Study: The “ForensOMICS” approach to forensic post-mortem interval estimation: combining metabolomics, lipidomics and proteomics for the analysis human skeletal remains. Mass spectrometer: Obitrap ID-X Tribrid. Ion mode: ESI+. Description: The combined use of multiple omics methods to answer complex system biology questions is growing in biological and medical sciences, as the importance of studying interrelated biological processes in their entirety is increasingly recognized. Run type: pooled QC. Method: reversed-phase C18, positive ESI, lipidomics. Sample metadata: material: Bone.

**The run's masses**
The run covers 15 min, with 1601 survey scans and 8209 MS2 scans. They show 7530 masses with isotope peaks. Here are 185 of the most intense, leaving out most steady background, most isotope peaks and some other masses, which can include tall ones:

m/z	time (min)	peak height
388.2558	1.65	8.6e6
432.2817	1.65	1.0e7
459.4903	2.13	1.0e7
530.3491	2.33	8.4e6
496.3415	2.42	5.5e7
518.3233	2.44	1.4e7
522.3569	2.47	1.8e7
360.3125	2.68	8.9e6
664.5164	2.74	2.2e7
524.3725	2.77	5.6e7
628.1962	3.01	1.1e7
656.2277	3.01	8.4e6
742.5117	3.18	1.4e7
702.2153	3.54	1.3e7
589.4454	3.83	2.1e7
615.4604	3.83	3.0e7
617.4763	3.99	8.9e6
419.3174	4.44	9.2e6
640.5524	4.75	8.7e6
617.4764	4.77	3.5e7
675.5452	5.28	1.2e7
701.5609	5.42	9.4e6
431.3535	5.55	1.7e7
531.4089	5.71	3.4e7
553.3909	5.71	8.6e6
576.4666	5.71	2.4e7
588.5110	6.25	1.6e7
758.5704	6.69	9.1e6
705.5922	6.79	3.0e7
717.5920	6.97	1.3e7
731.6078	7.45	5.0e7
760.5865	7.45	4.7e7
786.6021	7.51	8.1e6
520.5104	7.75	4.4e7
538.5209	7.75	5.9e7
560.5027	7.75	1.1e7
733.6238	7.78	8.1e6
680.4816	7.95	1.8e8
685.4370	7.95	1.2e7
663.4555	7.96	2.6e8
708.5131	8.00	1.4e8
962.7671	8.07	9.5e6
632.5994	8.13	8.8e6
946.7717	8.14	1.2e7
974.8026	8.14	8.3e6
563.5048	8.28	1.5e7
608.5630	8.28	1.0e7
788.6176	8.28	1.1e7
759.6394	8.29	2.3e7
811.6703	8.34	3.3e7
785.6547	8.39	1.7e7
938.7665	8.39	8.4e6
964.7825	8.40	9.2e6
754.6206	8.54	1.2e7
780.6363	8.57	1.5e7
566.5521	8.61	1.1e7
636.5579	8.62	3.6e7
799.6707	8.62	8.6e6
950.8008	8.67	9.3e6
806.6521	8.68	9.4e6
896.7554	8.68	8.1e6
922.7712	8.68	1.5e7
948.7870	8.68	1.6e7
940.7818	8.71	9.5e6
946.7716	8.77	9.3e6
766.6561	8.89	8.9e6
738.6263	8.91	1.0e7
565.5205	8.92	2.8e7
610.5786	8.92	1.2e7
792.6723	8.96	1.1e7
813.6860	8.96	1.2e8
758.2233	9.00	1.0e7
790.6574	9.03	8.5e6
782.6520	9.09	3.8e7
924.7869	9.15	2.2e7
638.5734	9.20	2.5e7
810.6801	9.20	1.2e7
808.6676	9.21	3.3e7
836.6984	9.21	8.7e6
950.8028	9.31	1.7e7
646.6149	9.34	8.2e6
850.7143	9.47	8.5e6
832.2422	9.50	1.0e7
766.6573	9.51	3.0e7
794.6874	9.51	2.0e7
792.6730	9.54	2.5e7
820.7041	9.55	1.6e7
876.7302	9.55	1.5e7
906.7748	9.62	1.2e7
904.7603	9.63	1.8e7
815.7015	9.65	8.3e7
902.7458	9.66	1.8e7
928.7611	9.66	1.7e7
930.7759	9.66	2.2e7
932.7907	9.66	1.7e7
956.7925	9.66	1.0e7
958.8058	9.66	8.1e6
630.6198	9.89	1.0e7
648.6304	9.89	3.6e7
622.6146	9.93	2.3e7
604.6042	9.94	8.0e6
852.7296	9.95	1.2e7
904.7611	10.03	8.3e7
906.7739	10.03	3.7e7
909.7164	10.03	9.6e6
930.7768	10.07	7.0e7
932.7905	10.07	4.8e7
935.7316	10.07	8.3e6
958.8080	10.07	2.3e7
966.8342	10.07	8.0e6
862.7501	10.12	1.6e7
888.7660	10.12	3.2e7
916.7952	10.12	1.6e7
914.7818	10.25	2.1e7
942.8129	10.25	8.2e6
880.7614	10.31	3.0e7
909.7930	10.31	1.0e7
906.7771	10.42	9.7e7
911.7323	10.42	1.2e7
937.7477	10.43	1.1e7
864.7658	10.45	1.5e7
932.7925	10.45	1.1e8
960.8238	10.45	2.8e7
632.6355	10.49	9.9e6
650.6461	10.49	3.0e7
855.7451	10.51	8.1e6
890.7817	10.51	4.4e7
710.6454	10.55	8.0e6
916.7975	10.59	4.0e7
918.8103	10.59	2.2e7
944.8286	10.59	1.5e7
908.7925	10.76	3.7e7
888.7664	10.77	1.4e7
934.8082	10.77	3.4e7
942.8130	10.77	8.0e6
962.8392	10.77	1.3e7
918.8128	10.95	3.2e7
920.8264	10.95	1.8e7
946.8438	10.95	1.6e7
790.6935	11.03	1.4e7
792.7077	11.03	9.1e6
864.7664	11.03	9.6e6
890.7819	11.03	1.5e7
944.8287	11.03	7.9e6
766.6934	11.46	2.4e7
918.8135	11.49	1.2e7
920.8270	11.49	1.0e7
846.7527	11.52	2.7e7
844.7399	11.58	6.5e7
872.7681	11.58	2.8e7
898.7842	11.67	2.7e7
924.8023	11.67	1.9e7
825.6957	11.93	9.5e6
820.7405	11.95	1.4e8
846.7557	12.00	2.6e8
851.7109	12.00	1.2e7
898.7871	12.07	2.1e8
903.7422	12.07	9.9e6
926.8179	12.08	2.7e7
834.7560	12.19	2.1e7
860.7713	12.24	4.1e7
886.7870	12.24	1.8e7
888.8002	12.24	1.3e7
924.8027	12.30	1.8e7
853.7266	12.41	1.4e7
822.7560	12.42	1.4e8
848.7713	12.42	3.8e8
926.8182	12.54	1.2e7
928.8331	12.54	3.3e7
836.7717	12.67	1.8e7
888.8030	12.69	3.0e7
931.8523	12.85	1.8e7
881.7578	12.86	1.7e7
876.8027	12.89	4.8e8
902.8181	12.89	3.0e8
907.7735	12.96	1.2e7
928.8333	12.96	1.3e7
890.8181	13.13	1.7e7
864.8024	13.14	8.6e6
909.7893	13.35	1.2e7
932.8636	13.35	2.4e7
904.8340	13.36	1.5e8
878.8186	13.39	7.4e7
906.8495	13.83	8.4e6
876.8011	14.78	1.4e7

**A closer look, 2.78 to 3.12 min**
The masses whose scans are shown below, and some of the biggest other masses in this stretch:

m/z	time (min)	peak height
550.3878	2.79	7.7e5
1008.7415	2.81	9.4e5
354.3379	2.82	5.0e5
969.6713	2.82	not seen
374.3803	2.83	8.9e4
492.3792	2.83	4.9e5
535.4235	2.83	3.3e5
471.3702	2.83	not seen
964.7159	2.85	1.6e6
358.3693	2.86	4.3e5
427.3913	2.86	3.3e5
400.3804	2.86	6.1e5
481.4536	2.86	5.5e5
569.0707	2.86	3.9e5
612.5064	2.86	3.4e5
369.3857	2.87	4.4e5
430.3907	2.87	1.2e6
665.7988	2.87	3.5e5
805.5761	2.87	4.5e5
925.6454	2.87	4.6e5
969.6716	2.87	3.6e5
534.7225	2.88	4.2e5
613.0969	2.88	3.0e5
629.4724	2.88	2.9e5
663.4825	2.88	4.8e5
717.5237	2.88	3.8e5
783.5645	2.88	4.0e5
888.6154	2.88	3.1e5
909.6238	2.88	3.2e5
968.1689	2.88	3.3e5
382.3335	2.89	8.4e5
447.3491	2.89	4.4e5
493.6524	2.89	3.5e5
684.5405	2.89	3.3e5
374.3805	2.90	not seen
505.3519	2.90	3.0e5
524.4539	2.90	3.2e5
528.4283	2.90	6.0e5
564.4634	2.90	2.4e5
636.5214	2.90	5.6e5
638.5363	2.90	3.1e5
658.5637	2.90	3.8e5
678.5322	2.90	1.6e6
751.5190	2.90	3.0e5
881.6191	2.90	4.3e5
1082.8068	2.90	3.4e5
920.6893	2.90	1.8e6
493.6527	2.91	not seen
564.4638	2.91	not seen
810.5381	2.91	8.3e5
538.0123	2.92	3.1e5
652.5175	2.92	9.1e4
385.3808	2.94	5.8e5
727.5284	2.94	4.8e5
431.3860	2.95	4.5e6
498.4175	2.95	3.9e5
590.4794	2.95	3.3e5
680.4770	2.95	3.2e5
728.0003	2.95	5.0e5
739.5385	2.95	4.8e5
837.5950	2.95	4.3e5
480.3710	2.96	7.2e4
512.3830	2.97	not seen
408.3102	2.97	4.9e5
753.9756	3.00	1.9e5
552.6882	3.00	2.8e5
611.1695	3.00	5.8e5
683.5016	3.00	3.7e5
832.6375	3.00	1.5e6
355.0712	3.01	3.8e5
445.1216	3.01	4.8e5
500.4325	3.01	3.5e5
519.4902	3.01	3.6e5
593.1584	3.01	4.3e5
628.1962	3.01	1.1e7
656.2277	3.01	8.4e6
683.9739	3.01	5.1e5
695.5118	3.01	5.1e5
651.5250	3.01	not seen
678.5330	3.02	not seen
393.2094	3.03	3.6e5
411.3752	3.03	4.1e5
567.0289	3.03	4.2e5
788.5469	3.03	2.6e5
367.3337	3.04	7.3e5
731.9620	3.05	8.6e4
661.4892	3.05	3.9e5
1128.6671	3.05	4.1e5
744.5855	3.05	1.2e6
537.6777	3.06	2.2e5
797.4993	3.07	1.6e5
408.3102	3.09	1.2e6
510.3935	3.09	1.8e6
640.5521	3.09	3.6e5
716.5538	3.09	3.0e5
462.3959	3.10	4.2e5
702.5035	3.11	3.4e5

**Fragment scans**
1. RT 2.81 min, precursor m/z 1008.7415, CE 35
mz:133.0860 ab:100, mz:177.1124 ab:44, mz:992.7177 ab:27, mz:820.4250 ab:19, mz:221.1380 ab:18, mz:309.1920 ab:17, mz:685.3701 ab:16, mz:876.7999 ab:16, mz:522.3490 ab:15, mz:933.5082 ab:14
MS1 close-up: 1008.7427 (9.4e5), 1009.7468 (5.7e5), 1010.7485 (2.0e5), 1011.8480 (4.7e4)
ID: Not annotated.

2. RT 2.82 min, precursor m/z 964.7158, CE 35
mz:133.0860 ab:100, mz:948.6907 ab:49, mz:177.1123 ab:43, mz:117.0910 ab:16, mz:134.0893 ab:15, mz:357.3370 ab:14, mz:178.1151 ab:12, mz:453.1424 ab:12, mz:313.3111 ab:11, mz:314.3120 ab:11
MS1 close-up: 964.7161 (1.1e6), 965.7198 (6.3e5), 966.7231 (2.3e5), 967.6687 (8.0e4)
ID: C48H102NO17+; most likely C48H98O17 as [M+NH4]+. No structure assigned.
Annotated peaks:
117.0910 = C6H13O2+
313.3111 = C20H41O2+
357.3370 = C22H45O3+
Candidates for C48H98O17 [M+NH4]+, with the chance of each:
CCCCCCCCCCCCCCCCOCCOCCOCCOCCOCCOCCOCCOCCOCCOCCOCCOCCOCCOCCOCCOCCO 0.49
none of these 0.51

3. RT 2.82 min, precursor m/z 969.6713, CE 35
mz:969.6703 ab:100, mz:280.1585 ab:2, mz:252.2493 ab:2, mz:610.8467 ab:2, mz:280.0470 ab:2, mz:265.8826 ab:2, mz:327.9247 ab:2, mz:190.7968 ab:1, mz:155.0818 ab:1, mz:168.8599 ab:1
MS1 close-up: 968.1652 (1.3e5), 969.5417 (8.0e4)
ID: Composition C48H98NaO17+; not identified further. Another ion of the same compound would help confirm this.

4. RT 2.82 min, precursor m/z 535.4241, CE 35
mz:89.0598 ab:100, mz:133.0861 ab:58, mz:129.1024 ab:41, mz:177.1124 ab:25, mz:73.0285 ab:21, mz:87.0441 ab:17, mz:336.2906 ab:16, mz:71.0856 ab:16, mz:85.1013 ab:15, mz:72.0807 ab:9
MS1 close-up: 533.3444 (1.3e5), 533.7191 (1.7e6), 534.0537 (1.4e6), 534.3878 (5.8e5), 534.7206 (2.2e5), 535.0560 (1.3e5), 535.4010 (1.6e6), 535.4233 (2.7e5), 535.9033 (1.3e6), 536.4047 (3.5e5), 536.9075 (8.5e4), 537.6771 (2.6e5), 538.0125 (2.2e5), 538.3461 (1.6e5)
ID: Ion formula probably C33H56N2NaO2+. Another ion of the same compound would help confirm this. The spectrum may be mixed.
Annotated peaks:
71.0856 = C5H11+
72.0807 = C4H10N+
73.0285 = C3H5O2+
85.1013 = C6H13+
87.0441 = C4H7O2+
129.1024 = C6H13N2O+
336.2906 = C21H38NO2+

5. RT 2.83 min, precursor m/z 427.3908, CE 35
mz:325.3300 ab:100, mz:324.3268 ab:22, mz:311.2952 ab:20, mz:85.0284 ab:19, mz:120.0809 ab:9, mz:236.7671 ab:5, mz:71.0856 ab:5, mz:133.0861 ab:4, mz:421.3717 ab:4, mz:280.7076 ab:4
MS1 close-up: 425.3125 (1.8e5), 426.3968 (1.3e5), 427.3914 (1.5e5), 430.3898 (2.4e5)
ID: Ion formula probably C25H51N2O3+. This scan alone may not settle the call. Much of the strong signal is not assigned to this ion.

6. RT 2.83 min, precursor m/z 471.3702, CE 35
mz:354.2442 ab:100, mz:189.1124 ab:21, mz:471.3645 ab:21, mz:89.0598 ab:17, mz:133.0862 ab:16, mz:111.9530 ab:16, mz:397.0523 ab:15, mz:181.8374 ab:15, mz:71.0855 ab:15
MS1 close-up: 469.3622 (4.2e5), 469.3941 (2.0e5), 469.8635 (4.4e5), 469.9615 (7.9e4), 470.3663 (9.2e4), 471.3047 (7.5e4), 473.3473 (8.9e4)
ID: Ion formula probably C27H51O6+. This scan alone may not settle the call. Much of the strong signal is not assigned to this ion.

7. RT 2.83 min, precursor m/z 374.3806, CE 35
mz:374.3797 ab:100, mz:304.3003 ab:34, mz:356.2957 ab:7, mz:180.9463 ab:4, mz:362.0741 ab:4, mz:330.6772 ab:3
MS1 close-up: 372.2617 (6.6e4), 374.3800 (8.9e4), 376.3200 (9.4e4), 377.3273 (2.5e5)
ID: Composition C26H48N+; not identified further. This scan alone may not settle the call.
Annotated peaks:
304.3003 = C21H38N+
374.3797 = C26H48N+ (precursor)
Candidates for C26H48N [M]+, with the chance of each:
3,5-dioctyl-1-pentylpyridin-1-ium, CCCCCCCCc1cc(CCCCCCCC)c[n+](CCCCC)c1 0.11
3,4-dioctyl-1-pentylpyridin-1-ium, CCCCCCCCc1cc[n+](CCCCC)cc1CCCCCCCC 0.04
4-hexadecyl-1-pentylpyridin-1-ium, CCCCCCCCCCCCCCCCc1cc[n+](CCCCC)cc1 0.03
none of these 0.82

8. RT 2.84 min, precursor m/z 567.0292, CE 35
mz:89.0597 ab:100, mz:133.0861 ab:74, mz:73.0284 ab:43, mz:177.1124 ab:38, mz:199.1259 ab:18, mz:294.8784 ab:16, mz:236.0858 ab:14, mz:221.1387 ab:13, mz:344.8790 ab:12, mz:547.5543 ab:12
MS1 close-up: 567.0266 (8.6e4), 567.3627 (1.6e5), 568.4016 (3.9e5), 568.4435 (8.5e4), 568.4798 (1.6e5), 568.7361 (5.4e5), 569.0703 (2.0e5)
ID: Low-mass fragments fit 89.0597 C4H9O2+, 73.0284 C3H5O2+. Often a marker: 89.0597 (polyethylene glycol unit); isomers are possible. The spectrum may be mixed.

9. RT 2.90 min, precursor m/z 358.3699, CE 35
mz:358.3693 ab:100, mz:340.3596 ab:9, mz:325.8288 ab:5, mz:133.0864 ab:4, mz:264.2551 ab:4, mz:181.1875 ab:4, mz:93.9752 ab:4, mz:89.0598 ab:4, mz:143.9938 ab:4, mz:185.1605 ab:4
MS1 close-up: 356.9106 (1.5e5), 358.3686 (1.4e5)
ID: Composition C22H48NO2+; not identified further. This scan alone may not settle the call.

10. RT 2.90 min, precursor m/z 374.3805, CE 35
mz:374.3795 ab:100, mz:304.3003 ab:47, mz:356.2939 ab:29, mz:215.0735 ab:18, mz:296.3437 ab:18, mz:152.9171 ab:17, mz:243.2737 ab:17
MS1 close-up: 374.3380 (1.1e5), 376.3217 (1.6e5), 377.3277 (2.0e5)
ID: Composition C26H48N+; not identified further. This scan alone may not settle the call.

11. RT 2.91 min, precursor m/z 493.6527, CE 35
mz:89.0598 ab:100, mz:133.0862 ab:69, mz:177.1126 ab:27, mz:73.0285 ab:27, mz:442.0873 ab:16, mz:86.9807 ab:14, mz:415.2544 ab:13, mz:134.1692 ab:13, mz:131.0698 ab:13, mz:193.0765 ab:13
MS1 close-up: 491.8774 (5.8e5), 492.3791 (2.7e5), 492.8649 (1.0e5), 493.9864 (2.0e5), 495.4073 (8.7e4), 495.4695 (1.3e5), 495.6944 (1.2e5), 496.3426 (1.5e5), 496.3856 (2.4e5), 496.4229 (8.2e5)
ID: Low-mass fragments fit 89.0598 C4H9O2+, 73.0285 C3H5O2+. Often a marker: 89.0598 (polyethylene glycol unit); isomers are possible.

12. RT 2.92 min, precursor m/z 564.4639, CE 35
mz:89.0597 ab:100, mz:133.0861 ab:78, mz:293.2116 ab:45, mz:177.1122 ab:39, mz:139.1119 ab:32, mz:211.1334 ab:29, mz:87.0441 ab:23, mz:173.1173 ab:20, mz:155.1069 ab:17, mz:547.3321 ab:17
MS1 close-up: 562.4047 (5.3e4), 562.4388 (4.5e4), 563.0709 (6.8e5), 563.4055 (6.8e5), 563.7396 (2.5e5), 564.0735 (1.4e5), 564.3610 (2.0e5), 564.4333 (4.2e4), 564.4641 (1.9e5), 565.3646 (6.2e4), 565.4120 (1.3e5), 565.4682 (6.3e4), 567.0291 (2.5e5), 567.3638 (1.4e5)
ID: Low-mass fragments fit 173.1173 C9H17O3+, 155.1069 C9H15O2+, 139.1119 C9H15O+, 89.0597 C4H9O2+, 87.0441 C4H7O2+. Often a marker: 89.0597 (polyethylene glycol unit); isomers are possible. The spectrum may be mixed.

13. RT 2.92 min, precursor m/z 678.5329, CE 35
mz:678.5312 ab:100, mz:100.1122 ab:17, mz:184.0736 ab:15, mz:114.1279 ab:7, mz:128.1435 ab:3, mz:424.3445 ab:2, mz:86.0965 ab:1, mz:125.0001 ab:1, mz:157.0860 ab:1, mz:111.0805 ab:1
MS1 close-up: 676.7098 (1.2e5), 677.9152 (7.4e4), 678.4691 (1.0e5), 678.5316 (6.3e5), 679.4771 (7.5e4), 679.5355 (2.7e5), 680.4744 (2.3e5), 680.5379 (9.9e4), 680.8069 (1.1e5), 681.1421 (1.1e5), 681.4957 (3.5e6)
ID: Low-mass fragments fit 128.1435 C8H18N+, 114.1279 C7H16N+, 100.1122 C6H14N+, 86.0965 C5H12N+.

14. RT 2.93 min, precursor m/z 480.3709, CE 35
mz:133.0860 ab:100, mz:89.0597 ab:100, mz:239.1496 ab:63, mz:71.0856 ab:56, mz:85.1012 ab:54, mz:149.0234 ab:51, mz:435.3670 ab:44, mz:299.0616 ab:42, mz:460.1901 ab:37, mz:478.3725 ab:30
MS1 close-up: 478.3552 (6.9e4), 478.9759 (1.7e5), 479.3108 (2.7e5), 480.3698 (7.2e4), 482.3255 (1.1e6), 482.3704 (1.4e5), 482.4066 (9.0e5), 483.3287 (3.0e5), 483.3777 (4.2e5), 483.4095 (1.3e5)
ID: Ion formula probably C28H50NO5+. This scan alone may not settle the call.
Annotated peaks:
71.0856 = C5H11+
85.1012 = C6H13+
149.0234 = C8H5O3+

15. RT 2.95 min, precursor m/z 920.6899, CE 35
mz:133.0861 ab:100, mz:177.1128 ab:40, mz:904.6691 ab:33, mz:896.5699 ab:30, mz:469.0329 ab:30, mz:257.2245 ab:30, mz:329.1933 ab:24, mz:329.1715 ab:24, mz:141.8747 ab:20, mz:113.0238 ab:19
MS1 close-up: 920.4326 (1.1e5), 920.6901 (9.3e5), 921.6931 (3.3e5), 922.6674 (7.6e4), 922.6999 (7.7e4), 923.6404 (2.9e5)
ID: Ion formula probably C46H98NO16+. This scan alone may not settle the call.

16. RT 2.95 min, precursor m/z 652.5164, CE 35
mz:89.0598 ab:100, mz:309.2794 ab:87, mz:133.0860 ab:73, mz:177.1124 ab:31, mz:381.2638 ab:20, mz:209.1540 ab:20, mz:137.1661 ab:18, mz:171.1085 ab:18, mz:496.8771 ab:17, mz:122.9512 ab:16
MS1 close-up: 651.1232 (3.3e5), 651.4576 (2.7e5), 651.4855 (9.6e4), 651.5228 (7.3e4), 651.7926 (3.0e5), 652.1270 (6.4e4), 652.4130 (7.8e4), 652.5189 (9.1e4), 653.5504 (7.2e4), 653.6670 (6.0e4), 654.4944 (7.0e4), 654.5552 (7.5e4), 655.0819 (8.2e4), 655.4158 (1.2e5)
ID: Low-mass fragments fit 89.0598 C4H9O2+. Often a marker: 89.0598 (polyethylene glycol unit); isomers are possible. The spectrum may be mixed.

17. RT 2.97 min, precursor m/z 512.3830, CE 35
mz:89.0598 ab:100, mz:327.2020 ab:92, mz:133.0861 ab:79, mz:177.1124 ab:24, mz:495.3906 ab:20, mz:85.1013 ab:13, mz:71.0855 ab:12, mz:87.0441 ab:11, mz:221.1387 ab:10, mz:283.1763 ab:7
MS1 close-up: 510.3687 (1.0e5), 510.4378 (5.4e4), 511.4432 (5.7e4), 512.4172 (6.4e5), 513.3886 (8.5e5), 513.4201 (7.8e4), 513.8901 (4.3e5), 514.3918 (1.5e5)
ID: Low-mass fragments fit 89.0598 C4H9O2+, 87.0441 C4H7O2+, 85.1013 C6H13+, 71.0855 C5H11+. Often a marker: 89.0598 (polyethylene glycol unit); isomers are possible.

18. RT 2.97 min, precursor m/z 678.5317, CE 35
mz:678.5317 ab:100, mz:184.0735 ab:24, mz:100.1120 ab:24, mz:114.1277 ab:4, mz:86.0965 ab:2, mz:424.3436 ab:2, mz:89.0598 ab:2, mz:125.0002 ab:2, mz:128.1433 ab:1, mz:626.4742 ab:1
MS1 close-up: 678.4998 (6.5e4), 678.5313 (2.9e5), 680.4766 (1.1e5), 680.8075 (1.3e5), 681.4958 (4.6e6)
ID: Low-mass fragments fit 128.1433 C8H18N+, 114.1277 C7H16N+, 100.1120 C6H14N+, 89.0598 C4H9O2+, 86.0965 C5H12N+.

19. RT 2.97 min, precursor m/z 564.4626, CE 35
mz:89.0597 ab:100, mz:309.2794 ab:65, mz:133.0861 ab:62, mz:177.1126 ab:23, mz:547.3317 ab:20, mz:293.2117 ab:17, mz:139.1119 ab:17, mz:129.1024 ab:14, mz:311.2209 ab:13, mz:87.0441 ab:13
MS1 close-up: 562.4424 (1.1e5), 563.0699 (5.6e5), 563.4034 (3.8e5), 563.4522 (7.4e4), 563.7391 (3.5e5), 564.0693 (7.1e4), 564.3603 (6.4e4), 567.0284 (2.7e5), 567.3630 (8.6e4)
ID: Low-mass fragments fit 139.1119 C9H15O+, 129.1024 C6H13N2O+, 89.0597 C4H9O2+, 87.0441 C4H7O2+. Often a marker: 89.0597 (polyethylene glycol unit); isomers are possible.

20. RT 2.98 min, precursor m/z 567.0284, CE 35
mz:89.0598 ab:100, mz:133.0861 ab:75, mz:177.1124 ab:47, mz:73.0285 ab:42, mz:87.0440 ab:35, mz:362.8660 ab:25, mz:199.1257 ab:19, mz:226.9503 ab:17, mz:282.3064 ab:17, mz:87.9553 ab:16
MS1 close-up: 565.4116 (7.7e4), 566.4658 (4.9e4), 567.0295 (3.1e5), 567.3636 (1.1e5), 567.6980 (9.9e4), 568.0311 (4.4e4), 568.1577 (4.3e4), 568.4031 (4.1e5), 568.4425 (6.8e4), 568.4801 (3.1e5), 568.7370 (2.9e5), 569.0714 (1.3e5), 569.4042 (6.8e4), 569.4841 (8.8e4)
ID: Low-mass fragments fit 89.0598 C4H9O2+, 87.0440 C4H7O2+, 73.0285 C3H5O2+. Often a marker: 89.0598 (polyethylene glycol unit); isomers are possible.

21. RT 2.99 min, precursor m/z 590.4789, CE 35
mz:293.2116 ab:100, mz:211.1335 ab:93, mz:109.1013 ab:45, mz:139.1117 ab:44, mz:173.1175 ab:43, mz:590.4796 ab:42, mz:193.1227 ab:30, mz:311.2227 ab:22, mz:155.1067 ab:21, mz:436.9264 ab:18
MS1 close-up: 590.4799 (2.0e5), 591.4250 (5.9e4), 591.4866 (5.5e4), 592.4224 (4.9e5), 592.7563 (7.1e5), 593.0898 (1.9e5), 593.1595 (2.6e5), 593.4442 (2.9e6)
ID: Best formula C36H63NO5 as [M+H]+; not identified further.
Annotated peaks:
109.1013 = C8H13+
139.1117 = C9H15O+
155.1067 = C9H15O2+
173.1175 = C9H17O3+
193.1227 = C12H17O2+
211.1335 = C12H19O3+
293.2116 = C18H29O3+
311.2227 = C18H31O4+
590.4796 = C36H64NO5+ (precursor)

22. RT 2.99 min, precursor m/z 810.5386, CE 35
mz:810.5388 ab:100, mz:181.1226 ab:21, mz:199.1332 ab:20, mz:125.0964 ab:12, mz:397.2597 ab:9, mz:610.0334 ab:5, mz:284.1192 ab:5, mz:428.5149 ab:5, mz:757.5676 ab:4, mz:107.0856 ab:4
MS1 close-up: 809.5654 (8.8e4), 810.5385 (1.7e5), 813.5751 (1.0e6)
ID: Tentatively CCC1CC2CCC(O2)C(C)C(=O)OC(C(C)C)CC2CCC(O2)C(C)C(=O)OC(CC)CC2CCC(O2)C(C)C(=O)OC(C)CC2CCC(O2)C(C)C(=O)O1 or a related isomer (C44H72O12, [M+NH4]+).
Annotated peaks:
107.0856 = C8H11+
125.0964 = C8H13O+
181.1226 = C11H17O2+
199.1332 = C11H19O3+
284.1192 = C21H16O+•
397.2597 = C22H37O6+
810.5388 = C44H76NO12+ (precursor)

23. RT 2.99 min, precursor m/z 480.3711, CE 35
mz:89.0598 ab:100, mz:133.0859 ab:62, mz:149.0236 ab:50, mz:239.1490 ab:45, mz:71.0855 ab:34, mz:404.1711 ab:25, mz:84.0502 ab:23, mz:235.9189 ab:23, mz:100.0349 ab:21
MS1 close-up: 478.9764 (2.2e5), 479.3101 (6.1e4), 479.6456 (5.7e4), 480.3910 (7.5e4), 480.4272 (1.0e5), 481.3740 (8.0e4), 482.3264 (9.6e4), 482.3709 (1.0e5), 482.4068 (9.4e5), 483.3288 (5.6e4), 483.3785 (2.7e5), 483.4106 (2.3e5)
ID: Ion formula probably C28H50NO5+. This scan alone may not settle the call.
Annotated peaks:
71.0855 = C5H11+
149.0236 = C8H5O3+

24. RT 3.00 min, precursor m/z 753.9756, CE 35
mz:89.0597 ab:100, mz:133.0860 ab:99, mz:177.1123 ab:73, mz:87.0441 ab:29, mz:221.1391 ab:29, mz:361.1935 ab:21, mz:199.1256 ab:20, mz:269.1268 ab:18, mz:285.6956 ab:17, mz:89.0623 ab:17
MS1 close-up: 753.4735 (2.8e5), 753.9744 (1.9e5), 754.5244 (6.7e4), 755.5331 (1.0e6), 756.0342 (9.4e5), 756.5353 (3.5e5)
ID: Low-mass fragments fit 89.0597 C4H9O2+, 87.0441 C4H7O2+. Often a marker: 89.0597 (polyethylene glycol unit); isomers are possible. The spectrum may be mixed.

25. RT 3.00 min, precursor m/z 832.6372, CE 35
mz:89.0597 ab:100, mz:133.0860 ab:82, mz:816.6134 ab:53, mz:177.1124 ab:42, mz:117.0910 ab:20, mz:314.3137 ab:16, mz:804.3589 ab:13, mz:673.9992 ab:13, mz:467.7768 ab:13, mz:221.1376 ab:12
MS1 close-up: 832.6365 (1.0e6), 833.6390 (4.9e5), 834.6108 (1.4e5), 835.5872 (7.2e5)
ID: Tentatively CCCCCCCCCCCCCCCCOCCOCCOCCOCCOCCOCCOCCOCCOCCOCCOCCOCCOCCO or a related isomer (C42H86O14, [M+NH4]+).
Annotated peaks:
89.0597 = C4H9O2+
117.0910 = C6H13O2+
221.1376 = C10H21O5+

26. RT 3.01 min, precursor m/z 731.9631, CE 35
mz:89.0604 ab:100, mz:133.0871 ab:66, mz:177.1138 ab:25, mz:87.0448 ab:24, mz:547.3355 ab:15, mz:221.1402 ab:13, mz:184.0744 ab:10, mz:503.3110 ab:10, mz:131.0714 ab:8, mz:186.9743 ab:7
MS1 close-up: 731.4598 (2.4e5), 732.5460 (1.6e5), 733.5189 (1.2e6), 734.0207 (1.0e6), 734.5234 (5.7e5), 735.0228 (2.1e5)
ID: Low-mass fragments fit 89.0604 C4H9O2+, 87.0448 C4H7O2+. Often a marker: 89.0604 (polyethylene glycol unit); isomers are possible.

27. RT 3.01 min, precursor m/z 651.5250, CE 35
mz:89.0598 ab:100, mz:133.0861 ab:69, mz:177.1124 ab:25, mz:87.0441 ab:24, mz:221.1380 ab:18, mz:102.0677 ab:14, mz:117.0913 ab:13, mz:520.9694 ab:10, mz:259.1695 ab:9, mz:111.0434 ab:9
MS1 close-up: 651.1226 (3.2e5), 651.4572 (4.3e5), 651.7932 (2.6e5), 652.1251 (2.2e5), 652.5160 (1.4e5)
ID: Low-mass fragments fit 117.0913 C6H13O2+, 89.0598 C4H9O2+, 87.0441 C4H7O2+. Often a marker: 89.0598 (polyethylene glycol unit); isomers are possible.

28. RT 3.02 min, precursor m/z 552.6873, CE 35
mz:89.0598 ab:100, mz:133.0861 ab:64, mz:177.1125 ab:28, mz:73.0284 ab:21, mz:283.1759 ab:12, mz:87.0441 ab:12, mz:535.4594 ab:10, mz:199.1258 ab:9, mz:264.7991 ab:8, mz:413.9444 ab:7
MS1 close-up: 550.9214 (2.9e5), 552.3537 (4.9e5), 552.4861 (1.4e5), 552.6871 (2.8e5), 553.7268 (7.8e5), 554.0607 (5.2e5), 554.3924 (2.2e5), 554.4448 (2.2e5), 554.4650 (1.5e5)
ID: Low-mass fragments fit 89.0598 C4H9O2+, 87.0441 C4H7O2+, 73.0284 C3H5O2+. Often a marker: 89.0598 (polyethylene glycol unit); isomers are possible. The spectrum may be mixed.

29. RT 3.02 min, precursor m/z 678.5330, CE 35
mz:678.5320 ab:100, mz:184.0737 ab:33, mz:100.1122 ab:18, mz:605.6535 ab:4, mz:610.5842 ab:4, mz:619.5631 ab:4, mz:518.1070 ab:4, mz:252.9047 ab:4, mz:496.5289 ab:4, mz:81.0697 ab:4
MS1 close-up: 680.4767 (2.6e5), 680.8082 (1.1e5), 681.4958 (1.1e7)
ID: Low-mass fragments fit 100.1122 C6H14N+, 81.0697 C6H9+.

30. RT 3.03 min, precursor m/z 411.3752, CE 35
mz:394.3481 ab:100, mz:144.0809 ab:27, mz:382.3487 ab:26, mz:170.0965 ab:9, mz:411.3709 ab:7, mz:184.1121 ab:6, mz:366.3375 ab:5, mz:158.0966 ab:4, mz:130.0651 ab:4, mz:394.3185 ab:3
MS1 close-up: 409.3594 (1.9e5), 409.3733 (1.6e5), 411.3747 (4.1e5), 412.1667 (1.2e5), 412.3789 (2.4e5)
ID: C28H47N2+; most likely C28H46N2 as [M+H]+. No structure assigned.
Annotated peaks:
130.0651 = C9H8N+
144.0809 = C10H10N+
158.0966 = C11H12N+
170.0965 = C12H12N+
184.1121 = C13H14N+
382.3487 = C27H44N+
394.3481 = C28H44N+
411.3709 = C28H47N2+ (precursor)
Candidates for C28H46N2 [M+H]+, with the chance of each:
1-heptadecyl-2,3,4,9-tetrahydro-1H-pyrido[3,4-b]indole, CCCCCCCCCCCCCCCCCC1NCCc2c1[nH]c1ccccc21 0.45
CCCCCCCCCCCCCCCCC1(C)NCCc2c1[nH]c1ccccc21 (in silico) 0.03
none of these 0.52

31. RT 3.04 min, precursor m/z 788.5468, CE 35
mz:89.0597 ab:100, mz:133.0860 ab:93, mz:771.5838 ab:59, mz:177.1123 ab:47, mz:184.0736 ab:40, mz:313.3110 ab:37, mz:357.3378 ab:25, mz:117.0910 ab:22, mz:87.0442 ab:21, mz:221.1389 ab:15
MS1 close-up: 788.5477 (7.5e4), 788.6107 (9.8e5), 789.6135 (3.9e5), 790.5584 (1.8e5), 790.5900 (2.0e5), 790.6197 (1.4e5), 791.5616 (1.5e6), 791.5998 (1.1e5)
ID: Probably PS 36:2, C42H78NO10P, as [M+H]+. This scan alone may not settle the call. The spectrum may be mixed.
Annotated peaks:
87.0442 = C4H7O2+
117.0910 = C6H13O2+
184.0736 = C5H15NO4P+
313.3110 = C20H41O2+
357.3378 = C22H45O3+

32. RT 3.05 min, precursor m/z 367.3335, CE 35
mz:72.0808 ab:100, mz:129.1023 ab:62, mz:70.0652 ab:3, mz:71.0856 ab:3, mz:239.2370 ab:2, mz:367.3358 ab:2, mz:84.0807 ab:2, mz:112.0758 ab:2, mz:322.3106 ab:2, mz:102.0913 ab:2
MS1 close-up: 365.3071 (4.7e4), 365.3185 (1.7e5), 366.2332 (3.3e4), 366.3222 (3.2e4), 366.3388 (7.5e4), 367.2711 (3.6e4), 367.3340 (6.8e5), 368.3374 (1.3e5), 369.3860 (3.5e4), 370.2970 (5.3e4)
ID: C22H43N2O2+; most likely C22H42N2O2 as [M+H]+. No structure assigned.
Annotated peaks:
72.0808 = C4H10N+
129.1023 = C6H13N2O+
367.3358 = C22H43N2O2+ (precursor)
Candidates for C22H42N2O2 [M+H]+, with the chance of each:
CCCCCCCCCCCCCCCC(=O)NCC(=O)N1CCCC1 (in silico) 0.14
none of these 0.86

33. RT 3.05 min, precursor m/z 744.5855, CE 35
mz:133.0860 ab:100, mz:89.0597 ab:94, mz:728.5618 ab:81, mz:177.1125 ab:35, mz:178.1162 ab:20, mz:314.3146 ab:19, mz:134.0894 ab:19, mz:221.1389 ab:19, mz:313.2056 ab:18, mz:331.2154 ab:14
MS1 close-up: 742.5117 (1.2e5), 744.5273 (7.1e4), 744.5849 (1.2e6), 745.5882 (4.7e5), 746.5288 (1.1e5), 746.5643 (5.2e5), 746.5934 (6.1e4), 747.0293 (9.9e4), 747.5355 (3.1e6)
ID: Tentatively CCCCCCCCCCCCCCCCOCCOCCOCCOCCOCCOCCOCCOCCOCCOCCOCCO or a related isomer (C38H78O12, [M+NH4]+). Likely class: Organooxygen compounds.
Annotated peaks:
89.0597 = C4H9O2+
221.1389 = C10H21O5+
331.2154 = C20H29NO3+•
Candidates for C38H78O12 [M+NH4]+, with the chance of each:
CCCCCCCCCCCCCCCCOCCOCCOCCOCCOCCOCCOCCOCCOCCOCCOCCO 0.29
none of these 0.71

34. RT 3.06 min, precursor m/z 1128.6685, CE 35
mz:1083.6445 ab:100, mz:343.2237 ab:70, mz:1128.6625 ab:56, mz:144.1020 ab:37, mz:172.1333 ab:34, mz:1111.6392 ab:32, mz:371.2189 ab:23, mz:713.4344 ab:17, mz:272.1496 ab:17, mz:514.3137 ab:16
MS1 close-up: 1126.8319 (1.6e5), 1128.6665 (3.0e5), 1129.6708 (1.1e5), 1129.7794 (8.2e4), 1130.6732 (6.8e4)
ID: Tentative: valinomycin (C54H90N6O18, [M+NH4]+), CC1OC(=O)C(C(C)C)N=C(O)C(C(C)C)OC(=O)C(C(C)C)N=C(O)C(C)OC(=O)C(C(C)C)N=C(O)C(C(C)C)OC(=O)C(C(C)C)N=C(O)C(C)OC(=O)C(C(C)C)N=C(O)C(C(C)C)OC(=O)C(C(C)C)N=C1O, or a close isomer.
Annotated peaks:
144.1020 = C7H14NO2+
172.1333 = C9H18NO2+
1083.6445 = C53H91N6O17+
1111.6392 = C54H91N6O18+
1128.6625 = C54H94N7O18+ (precursor)

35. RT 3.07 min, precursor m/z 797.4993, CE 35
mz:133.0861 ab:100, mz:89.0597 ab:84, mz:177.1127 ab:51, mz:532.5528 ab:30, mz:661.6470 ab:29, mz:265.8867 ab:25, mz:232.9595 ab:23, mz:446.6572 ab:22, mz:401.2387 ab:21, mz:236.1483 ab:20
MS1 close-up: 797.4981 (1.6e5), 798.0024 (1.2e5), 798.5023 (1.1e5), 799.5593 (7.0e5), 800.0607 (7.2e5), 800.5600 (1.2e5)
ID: Low-mass fragments fit 89.0597 C4H9O2+. Often a marker: 89.0597 (polyethylene glycol unit); isomers are possible.

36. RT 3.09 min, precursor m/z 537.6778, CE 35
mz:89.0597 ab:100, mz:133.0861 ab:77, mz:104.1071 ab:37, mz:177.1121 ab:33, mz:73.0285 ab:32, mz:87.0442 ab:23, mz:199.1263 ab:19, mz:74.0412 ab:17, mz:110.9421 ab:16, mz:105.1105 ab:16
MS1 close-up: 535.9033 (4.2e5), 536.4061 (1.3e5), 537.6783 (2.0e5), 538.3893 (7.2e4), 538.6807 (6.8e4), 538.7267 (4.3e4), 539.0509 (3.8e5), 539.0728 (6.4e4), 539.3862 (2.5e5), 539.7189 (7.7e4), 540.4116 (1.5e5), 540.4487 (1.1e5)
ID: Low-mass fragments fit 104.1071 C5H14NO+, 89.0597 C4H9O2+, 87.0442 C4H7O2+, 73.0285 C3H5O2+. Often a marker: 104.1071 (choline), 89.0597 (polyethylene glycol unit); isomers are possible.

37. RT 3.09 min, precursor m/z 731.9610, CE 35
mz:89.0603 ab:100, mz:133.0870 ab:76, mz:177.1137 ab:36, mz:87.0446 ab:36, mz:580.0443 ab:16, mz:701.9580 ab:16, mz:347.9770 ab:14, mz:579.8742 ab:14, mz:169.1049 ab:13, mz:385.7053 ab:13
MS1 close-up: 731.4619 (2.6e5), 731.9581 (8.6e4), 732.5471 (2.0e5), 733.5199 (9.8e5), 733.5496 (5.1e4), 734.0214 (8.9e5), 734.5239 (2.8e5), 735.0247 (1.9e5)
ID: Low-mass fragments fit 89.0603 C4H9O2+, 87.0446 C4H7O2+. Often a marker: 89.0603 (polyethylene glycol unit); isomers are possible. The spectrum may be mixed.

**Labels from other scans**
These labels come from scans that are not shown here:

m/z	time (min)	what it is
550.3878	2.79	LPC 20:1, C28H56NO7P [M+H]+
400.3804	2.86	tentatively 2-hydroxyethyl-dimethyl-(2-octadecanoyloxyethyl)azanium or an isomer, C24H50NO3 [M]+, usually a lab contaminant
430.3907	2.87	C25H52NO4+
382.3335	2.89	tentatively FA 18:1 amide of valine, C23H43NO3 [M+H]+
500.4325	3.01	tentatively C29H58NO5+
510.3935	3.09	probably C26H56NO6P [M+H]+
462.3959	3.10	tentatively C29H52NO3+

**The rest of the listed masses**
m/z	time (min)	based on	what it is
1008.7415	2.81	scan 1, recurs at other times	not assigned (perhaps background, or a peak's tail)
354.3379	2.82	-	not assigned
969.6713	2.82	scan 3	probably C48H98NaO17+ (not in the survey scan, so doubtful)
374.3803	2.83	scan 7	probably C26H48N+
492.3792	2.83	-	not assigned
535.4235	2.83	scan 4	tentatively C33H56N2NaO2+ (the spectrum may be mixed)
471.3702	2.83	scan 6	tentatively C27H51O6+ (the spectrum may be mixed) (not in the survey scan, so doubtful)
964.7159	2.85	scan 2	probably C48H98O17 [M+NH4]+
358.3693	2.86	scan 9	probably C22H48NO2+
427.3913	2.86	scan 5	tentatively C25H51N2O3+ (the spectrum may be mixed)
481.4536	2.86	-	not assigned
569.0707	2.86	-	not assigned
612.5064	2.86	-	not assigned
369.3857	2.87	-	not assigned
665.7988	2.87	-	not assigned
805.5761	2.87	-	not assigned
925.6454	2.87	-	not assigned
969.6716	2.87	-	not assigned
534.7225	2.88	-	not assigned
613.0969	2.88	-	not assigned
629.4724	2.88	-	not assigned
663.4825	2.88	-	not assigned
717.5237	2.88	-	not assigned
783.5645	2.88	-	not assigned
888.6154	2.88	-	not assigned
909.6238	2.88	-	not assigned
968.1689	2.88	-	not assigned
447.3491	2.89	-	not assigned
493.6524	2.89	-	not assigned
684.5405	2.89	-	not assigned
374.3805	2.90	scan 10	probably C26H48N+ (not in the survey scan, so doubtful)
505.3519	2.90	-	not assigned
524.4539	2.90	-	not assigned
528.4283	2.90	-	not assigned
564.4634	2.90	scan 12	not assigned
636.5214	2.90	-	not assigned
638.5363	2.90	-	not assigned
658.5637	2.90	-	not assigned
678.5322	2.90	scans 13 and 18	not assigned
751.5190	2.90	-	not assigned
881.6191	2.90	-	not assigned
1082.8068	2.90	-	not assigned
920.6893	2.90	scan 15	tentatively C46H98NO16+
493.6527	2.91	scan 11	not assigned
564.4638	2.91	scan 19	not assigned
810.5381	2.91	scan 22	tentatively CCC1CC2CCC(O2)C(C)C(=O)OC(C(C)C)CC2CCC(O2)C(C)C(=O)OC(CC)CC2CCC(O2)C(C)C(=O)OC(C)CC2CCC(O2)C(C)C(=O)O1 or an isomer, C44H72O12 [M+NH4]+
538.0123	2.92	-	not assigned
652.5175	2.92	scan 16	not assigned
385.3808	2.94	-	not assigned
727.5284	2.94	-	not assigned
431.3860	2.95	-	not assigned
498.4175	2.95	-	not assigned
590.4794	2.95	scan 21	probably C36H63NO5 [M+H]+
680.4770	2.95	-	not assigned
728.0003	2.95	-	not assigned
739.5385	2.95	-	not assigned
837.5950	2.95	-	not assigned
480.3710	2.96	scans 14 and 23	tentatively C28H50NO5+
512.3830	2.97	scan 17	not assigned
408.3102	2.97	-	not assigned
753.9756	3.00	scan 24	not assigned
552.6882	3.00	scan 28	not assigned
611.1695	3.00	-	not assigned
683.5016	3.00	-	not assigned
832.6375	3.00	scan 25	tentatively CCCCCCCCCCCCCCCCOCCOCCOCCOCCOCCOCCOCCOCCOCCOCCOCCOCCOCCO or an isomer, C42H86O14 [M+NH4]+, usually a lab contaminant
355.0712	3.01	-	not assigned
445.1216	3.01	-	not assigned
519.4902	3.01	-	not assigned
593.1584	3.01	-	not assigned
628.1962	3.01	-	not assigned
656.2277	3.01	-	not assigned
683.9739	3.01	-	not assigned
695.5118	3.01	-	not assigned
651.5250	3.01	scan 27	not assigned
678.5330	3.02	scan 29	not assigned
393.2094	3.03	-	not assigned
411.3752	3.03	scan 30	probably C28H46N2 [M+H]+
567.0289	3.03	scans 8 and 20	not assigned
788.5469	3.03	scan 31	likely PS 36:2, C42H78NO10P [M+H]+ (the spectrum may be mixed)
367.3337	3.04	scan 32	probably C22H42N2O2 [M+H]+
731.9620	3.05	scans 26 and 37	not assigned
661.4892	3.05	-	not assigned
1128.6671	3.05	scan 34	tentatively valinomycin or an isomer, C54H90N6O18 [M+NH4]+
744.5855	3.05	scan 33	tentatively CCCCCCCCCCCCCCCCOCCOCCOCCOCCOCCOCCOCCOCCOCCOCCOCCO or an isomer, C38H78O12 [M+NH4]+, usually a lab contaminant
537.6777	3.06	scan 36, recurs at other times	not assigned (perhaps background, or a peak's tail)
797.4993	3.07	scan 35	not assigned
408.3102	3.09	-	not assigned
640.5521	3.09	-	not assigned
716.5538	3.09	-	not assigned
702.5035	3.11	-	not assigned